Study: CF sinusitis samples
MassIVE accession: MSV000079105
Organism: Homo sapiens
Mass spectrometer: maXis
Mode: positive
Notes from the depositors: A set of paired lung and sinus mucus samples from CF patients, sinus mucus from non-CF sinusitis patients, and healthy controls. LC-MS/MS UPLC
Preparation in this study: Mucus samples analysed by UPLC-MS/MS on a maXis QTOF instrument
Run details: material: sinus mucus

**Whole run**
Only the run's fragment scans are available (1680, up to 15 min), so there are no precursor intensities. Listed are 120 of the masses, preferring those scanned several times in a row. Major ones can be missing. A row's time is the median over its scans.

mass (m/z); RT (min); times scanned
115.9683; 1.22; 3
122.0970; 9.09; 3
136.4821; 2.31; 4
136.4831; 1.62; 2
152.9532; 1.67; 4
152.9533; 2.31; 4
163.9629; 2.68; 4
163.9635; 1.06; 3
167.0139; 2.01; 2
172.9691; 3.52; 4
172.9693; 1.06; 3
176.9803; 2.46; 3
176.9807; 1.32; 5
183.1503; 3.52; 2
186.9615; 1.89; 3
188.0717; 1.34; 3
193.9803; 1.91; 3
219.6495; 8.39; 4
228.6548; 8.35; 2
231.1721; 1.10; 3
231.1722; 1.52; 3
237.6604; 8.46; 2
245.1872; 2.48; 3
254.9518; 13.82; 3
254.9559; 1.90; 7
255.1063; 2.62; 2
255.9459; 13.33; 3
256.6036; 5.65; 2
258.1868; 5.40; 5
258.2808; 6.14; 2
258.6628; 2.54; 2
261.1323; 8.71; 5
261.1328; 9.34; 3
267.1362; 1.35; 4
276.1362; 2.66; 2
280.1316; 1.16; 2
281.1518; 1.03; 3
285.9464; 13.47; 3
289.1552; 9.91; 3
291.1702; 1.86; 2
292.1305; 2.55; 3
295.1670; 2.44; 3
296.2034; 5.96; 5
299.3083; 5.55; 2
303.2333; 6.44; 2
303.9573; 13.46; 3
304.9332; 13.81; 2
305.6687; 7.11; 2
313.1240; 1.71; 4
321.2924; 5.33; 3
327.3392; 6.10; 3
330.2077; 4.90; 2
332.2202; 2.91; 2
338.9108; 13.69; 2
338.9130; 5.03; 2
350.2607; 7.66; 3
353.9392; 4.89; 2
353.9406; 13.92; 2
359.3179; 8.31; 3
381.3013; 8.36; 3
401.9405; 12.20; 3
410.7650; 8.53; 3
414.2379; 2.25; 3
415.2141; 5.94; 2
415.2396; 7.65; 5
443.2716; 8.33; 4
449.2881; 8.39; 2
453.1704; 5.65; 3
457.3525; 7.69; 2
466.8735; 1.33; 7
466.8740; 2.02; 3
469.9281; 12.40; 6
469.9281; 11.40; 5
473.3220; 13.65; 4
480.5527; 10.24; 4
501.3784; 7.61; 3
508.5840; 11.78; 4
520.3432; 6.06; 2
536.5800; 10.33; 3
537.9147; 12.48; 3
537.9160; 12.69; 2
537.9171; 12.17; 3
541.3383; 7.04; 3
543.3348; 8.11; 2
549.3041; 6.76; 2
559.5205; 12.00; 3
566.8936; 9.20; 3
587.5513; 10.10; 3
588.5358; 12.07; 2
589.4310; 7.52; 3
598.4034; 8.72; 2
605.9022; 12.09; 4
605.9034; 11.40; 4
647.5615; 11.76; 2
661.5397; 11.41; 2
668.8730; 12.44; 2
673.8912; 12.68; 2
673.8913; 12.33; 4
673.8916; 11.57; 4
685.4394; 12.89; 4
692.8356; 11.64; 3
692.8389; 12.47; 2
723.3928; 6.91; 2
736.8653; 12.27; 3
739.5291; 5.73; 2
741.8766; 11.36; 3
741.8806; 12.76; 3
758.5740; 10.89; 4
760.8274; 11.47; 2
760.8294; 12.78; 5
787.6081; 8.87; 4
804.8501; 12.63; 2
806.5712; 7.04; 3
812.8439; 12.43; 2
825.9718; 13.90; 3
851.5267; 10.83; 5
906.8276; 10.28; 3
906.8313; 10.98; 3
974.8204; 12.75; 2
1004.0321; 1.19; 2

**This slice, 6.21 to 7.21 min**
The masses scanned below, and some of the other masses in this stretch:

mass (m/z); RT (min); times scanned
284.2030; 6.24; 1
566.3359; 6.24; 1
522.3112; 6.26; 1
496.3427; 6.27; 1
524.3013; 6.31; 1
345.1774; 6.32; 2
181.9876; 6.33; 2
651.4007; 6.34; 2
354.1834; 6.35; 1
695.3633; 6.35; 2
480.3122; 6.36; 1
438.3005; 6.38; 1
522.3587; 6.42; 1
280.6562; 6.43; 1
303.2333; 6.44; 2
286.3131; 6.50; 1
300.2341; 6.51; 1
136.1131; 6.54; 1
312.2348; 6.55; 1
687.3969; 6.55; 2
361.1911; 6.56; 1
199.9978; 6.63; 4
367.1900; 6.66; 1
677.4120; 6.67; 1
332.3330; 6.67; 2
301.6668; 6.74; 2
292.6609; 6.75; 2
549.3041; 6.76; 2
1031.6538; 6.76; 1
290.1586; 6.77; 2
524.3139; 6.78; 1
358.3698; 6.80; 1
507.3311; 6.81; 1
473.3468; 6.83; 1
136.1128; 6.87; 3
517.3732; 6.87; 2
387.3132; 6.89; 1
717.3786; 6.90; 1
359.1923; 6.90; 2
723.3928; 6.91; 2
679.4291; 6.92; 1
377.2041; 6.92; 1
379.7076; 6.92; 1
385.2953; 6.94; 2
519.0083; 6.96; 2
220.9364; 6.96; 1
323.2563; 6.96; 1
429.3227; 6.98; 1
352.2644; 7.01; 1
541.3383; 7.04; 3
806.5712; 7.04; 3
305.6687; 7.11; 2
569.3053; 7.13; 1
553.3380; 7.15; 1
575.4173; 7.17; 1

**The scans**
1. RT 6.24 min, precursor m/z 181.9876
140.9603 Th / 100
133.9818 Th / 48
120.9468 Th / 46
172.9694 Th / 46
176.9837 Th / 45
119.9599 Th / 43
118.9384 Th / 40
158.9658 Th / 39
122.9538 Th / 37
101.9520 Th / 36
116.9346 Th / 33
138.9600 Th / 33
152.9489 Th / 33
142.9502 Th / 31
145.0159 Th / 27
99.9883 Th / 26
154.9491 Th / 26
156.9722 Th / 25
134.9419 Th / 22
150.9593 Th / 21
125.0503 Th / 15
Reads as inorganic or metal-containing ion. Estimated probability 0.65.

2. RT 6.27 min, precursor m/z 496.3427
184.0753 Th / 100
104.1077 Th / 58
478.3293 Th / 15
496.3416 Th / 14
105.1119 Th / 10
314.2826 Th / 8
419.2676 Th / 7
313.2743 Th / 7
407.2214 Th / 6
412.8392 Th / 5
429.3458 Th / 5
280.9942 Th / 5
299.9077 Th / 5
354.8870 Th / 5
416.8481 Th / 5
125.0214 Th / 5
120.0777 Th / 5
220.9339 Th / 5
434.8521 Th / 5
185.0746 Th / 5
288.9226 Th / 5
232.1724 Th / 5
lysophosphatidylcholine; LPC 16:0; C24H50NO7P; [M+H]+.
Peaks: 496.3416: precursor | 478.3293: C24H49NO6P+ loss of H2O | 313.2743: C19H37O3+ loss of C5H14NO4P | 104.1077: C5H14NO+

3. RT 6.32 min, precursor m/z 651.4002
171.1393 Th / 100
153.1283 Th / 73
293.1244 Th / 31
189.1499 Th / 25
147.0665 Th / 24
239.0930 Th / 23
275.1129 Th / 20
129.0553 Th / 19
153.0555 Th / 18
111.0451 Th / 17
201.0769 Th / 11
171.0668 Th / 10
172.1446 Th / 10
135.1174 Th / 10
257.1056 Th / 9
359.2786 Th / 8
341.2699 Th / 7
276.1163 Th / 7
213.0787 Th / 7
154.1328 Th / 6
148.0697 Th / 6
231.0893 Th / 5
Likely formula C32H58O13 ([M+H]+, ion C32H59O13+). Estimated probability 0.98. Class: Fatty Acyls.
Peaks: 341.2699: C20H37O4+ | 293.1244: C12H21O8+ | 275.1129: C12H19O7+ | 239.0930: C12H15O5+ | 201.0769: C9H13O5+ | 189.1499: C10H21O3+ | 171.1393: C10H19O2+ | 171.0668: C8H11O4+ | 153.1283: C10H17O+ | 153.0555: C8H9O3+ | 147.0665: C6H11O4+ | 135.1174: C10H15+ | 129.0553: C6H9O3+ | 111.0451: C6H7O2+
Chance of each structure for C32H58O13 [M+H]+: Rha-Rha-C10-C10, CCCCCCCC(CC(=O)O)OC(=O)CC(CCCCCCC)OC1OC(C)C(O)C(O)C1OC1OC(C)C(O)C(O)C1O: 0.49 | CCCCCCCC(CC(=O)O)OC(=O)CC(CCCCCCC)OC1OC(C)C(O)C(OC2OC(C)C(O)C(O)C2O)C1O: 0.08 | something else: 0.43

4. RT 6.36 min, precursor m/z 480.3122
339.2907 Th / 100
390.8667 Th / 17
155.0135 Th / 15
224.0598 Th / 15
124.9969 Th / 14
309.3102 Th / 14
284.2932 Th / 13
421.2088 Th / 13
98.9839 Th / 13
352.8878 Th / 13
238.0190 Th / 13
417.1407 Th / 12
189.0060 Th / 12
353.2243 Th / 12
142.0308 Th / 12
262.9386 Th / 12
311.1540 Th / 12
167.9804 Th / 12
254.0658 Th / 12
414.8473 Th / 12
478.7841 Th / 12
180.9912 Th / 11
Lipid: LPE 18:1 (C23H46NO7P, [M+H]+). The chain is known only by its carbons and double bonds.
Peaks: 353.2243: C20H34O3P+ | 339.2907: C21H39O3+ loss of C2H8NO4P | 224.0598: C11H13O3P+• | 180.9912: C4H6O6P+ | 98.9839: H4O4P+

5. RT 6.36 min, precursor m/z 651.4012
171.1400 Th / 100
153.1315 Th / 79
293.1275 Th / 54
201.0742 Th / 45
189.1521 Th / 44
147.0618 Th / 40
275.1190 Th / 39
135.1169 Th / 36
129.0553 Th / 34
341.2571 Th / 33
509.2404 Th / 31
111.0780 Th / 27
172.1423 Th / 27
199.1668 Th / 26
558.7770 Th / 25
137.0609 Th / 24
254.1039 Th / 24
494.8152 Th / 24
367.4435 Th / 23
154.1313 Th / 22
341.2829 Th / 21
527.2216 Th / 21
Composition C32H59O13+; not identified further. A better scan would help confirm this. Some main peaks are unassigned, so the spectrum may be mixed.

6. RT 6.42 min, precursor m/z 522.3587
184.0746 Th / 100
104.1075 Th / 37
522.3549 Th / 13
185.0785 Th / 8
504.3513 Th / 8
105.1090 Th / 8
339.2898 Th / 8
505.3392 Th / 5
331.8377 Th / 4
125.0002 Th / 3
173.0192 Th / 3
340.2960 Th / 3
Fragments are those of a lysophosphatidylcholine. Mass fits LPC 18:1, C26H52NO7P, as [M+H]+.
Peaks: 522.3549: precursor | 339.2898: C21H39O3+ loss of C5H14NO4P | 184.0746: C5H15NO4P+ | 104.1075: C5H14NO+

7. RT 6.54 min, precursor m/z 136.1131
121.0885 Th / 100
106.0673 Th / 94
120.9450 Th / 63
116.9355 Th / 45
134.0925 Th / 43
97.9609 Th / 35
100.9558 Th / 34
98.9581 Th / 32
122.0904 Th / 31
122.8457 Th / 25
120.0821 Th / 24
Composition C9H14N+; not identified further. A better scan would help confirm this. Some main peaks are unassigned, so the spectrum may be mixed.

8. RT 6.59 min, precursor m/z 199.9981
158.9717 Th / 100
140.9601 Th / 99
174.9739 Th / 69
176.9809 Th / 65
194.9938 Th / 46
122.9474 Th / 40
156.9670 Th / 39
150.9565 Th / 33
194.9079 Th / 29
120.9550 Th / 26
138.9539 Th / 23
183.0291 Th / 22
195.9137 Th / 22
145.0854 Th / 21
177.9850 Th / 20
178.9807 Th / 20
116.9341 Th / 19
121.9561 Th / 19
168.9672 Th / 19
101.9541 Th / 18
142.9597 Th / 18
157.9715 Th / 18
Reads as inorganic or metal-containing ion. Estimated probability 0.80.

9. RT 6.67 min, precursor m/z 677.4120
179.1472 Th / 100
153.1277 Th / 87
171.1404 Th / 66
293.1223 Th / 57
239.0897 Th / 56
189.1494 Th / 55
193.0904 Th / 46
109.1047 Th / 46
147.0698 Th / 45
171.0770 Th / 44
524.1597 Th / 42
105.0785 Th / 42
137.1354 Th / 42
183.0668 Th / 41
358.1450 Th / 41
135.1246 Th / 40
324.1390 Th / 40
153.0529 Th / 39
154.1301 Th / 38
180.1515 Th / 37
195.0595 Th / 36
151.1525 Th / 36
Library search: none. No formula scored well.

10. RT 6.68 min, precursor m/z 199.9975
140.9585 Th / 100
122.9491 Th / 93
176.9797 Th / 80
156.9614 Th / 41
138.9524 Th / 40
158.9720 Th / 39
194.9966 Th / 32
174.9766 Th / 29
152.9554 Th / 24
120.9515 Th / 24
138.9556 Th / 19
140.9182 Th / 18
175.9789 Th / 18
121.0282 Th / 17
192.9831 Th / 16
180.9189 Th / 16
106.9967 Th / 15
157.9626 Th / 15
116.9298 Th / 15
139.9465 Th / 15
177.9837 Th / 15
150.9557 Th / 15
Reads as inorganic or metal-containing ion. Estimated probability 0.80.

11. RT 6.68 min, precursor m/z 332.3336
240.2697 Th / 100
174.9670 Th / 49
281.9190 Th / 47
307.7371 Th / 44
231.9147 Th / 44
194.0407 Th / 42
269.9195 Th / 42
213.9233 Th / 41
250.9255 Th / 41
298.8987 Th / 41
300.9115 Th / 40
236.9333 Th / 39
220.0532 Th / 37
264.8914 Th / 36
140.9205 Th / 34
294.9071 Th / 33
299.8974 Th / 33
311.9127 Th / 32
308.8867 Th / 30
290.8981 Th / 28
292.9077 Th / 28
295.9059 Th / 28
[M]+ of C23H42N; a weak lead is Benzyl-dimethyl-tetradecylammonium, CCCCCCCCCCCCCC[N+](C)(C)Cc1ccccc1 or something close to it. Some main peaks are unassigned, so the spectrum may be mixed.

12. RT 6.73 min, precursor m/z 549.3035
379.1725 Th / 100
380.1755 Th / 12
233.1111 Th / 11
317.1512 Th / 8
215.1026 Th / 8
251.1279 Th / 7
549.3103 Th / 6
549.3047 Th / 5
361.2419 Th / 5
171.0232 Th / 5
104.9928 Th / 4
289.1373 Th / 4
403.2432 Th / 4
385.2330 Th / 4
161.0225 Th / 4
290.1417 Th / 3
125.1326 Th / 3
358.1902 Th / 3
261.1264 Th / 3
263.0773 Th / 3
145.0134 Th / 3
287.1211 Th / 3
Ion formula probably C24H48NNaO9P+. What was isolated is the M+1 isotope of that ion.

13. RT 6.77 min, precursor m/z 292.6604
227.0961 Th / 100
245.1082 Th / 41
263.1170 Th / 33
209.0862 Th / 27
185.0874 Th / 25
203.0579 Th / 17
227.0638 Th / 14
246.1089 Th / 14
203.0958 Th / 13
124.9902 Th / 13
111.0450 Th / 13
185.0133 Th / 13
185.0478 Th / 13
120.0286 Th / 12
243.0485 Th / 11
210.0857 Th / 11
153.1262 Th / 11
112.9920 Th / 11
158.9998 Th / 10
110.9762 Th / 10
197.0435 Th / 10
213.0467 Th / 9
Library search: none. No formula scored well.

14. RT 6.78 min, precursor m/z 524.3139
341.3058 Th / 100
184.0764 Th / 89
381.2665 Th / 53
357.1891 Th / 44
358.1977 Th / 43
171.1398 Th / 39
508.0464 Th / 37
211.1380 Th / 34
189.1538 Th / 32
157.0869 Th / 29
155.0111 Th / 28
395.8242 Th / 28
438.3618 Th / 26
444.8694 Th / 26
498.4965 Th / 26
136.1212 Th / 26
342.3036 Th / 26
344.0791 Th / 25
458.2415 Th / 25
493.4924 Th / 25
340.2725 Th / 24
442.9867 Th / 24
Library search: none. No formula scored well.

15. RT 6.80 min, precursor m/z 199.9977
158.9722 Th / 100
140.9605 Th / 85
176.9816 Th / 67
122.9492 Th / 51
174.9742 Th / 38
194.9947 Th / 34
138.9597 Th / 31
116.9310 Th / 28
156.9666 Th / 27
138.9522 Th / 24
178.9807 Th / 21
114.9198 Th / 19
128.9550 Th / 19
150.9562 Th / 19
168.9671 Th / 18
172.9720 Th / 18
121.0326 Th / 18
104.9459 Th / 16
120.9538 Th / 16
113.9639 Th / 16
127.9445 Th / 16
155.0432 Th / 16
Reads as inorganic or metal-containing ion. Estimated probability 0.80.

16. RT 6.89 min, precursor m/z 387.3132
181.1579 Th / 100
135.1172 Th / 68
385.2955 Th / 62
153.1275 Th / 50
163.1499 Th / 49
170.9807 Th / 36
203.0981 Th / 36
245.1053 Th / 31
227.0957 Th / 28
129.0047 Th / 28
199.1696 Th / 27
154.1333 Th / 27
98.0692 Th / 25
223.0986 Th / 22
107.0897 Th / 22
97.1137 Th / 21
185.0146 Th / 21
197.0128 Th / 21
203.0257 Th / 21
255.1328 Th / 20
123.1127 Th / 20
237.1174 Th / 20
Ion formula probably C22H43O5+. Some main peaks are unassigned, so the spectrum may be mixed.

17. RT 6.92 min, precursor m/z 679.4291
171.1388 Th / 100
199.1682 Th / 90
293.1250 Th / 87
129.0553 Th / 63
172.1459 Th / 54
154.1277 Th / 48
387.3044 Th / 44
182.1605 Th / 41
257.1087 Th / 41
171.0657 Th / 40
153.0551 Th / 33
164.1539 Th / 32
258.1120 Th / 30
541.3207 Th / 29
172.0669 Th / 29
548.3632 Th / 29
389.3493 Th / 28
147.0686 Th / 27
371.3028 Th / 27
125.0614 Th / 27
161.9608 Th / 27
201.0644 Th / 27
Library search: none. No formula scored well.

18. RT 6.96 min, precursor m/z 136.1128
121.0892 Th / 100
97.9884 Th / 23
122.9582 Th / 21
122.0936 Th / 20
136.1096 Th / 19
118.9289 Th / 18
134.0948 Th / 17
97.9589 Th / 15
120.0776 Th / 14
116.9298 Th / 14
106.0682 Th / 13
Composition C9H14N+; not identified further. Some main peaks are unassigned, so the spectrum may be mixed.

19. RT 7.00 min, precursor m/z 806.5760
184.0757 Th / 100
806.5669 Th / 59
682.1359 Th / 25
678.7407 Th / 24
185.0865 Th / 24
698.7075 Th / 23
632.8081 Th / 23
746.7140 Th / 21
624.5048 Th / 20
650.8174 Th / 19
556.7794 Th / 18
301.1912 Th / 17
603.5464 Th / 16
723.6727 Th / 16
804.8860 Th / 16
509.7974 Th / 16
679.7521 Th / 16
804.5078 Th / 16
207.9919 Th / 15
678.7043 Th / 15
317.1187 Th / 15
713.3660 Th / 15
Fragments are those of a phosphatidylcholine. Mass fits PC 38:6, C46H80NO8P, as [M+H]+.
Peaks: 806.5669: precursor | 624.5048: C40H66NO4+ loss of C6H15O4P | 317.1187: C21H17O3+ | 184.0757: C12H10NO+

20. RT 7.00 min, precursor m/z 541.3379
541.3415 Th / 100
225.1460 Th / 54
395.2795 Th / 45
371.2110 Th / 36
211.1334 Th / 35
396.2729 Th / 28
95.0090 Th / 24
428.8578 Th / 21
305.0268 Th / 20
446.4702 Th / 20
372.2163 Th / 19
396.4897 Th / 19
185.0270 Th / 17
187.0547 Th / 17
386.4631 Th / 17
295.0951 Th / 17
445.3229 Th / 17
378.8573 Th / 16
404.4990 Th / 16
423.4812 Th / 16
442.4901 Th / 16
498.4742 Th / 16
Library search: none. No formula scored well. Losses from the precursor: C6H10O4 to 395.2795.

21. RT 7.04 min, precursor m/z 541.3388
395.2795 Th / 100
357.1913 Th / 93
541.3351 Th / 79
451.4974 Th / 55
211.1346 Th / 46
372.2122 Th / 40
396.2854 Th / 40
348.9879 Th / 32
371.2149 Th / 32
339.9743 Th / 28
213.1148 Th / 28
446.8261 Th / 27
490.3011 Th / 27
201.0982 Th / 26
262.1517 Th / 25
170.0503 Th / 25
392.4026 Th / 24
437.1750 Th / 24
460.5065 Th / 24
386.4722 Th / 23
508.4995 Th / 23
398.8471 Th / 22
Ion formula probably C27H50NaO9+. Some main peaks are unassigned, so the spectrum may be mixed.

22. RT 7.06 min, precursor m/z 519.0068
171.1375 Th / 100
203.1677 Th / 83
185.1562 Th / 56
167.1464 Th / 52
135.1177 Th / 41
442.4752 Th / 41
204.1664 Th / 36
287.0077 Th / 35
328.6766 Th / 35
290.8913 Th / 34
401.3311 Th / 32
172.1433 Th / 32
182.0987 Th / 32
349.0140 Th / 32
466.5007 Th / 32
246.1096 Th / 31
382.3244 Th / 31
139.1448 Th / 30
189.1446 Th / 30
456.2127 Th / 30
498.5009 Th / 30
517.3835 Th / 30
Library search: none. No formula scored well.

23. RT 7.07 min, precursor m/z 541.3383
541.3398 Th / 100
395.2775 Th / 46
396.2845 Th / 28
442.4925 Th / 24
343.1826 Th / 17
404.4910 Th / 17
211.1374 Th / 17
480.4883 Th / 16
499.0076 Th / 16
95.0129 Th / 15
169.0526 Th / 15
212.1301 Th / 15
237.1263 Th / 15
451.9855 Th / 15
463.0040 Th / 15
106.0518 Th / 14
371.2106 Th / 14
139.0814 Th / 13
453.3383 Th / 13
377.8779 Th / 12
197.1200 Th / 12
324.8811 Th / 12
Ion formula probably C27H50NaO9+. A better scan would help confirm this. Some main peaks are unassigned, so the spectrum may be mixed.

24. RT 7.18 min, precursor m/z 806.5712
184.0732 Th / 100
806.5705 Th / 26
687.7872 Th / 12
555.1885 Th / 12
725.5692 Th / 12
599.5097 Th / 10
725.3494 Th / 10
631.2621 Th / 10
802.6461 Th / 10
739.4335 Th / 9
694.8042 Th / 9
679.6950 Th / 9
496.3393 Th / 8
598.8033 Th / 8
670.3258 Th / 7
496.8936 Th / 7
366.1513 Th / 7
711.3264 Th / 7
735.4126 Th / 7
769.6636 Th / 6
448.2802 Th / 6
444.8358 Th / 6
Level 3: PC 38:6 | C46H80NO8P | [M+H]+.
Peaks: 806.5705: precursor | 599.5097: C39H67O4+ | 184.0732: C5H15NO4P+

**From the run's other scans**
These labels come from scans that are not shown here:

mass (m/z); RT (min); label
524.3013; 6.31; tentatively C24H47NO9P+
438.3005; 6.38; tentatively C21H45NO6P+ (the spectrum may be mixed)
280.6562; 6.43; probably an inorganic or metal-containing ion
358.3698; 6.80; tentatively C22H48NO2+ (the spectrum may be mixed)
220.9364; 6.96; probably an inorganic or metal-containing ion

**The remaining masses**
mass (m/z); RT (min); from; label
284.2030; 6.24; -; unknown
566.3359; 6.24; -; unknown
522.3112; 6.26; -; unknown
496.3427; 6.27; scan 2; LPC 16:0, C24H50NO7P [M+H]+
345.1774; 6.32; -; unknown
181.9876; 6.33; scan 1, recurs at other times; probably an inorganic or metal-containing ion (perhaps background, or a peak's tail)
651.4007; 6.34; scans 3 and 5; probably C32H58O13 [M+H]+
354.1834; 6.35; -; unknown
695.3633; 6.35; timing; probably [M+2Na-H]+ of the molecule that gives 651.4007 (C32H58O13)
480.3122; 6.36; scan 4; LPE 18:1, C23H46NO7P [M+H]+
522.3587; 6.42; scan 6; LPC 18:1, C26H52NO7P [M+H]+
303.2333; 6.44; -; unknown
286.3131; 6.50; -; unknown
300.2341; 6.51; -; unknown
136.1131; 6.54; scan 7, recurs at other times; probably C9H14N+ (the spectrum may be mixed) (perhaps background, or a peak's tail)
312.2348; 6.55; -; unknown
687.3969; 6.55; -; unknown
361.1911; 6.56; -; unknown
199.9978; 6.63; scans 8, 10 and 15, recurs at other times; probably an inorganic or metal-containing ion (perhaps background, or a peak's tail)
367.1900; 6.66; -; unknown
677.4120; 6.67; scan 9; unknown
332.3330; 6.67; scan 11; tentatively Benzyl-dimethyl-tetradecylammonium or an isomer, C23H42N [M]+ (the spectrum may be mixed), usually a lab contaminant
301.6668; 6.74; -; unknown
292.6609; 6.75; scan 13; unknown
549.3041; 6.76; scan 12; perhaps an isotope peak of C24H48NNaO9P+
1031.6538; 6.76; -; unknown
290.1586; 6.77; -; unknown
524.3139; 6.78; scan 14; unknown
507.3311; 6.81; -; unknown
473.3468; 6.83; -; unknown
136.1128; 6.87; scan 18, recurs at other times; probably C9H14N+ (the spectrum may be mixed) (perhaps background, or a peak's tail)
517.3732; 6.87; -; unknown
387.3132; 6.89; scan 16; tentatively C22H43O5+ (the spectrum may be mixed)
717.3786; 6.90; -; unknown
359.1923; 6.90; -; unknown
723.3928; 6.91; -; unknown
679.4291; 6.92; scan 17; unknown
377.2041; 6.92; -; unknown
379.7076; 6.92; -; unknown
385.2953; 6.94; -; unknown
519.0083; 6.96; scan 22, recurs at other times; unknown (perhaps background, or a peak's tail)
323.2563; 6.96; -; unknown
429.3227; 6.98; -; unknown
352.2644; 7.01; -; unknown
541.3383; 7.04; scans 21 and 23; tentatively C27H50NaO9+ (the spectrum may be mixed)
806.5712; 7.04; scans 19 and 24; PC 38:6, C46H80NO8P [M+H]+
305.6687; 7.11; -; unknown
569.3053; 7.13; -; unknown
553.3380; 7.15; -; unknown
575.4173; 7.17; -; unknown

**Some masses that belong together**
- At 6.34 min, 2 masses probably come from one molecule, C32H58O13: 651.4007 [M+H]+ and 695.3633 [M+2Na-H]+.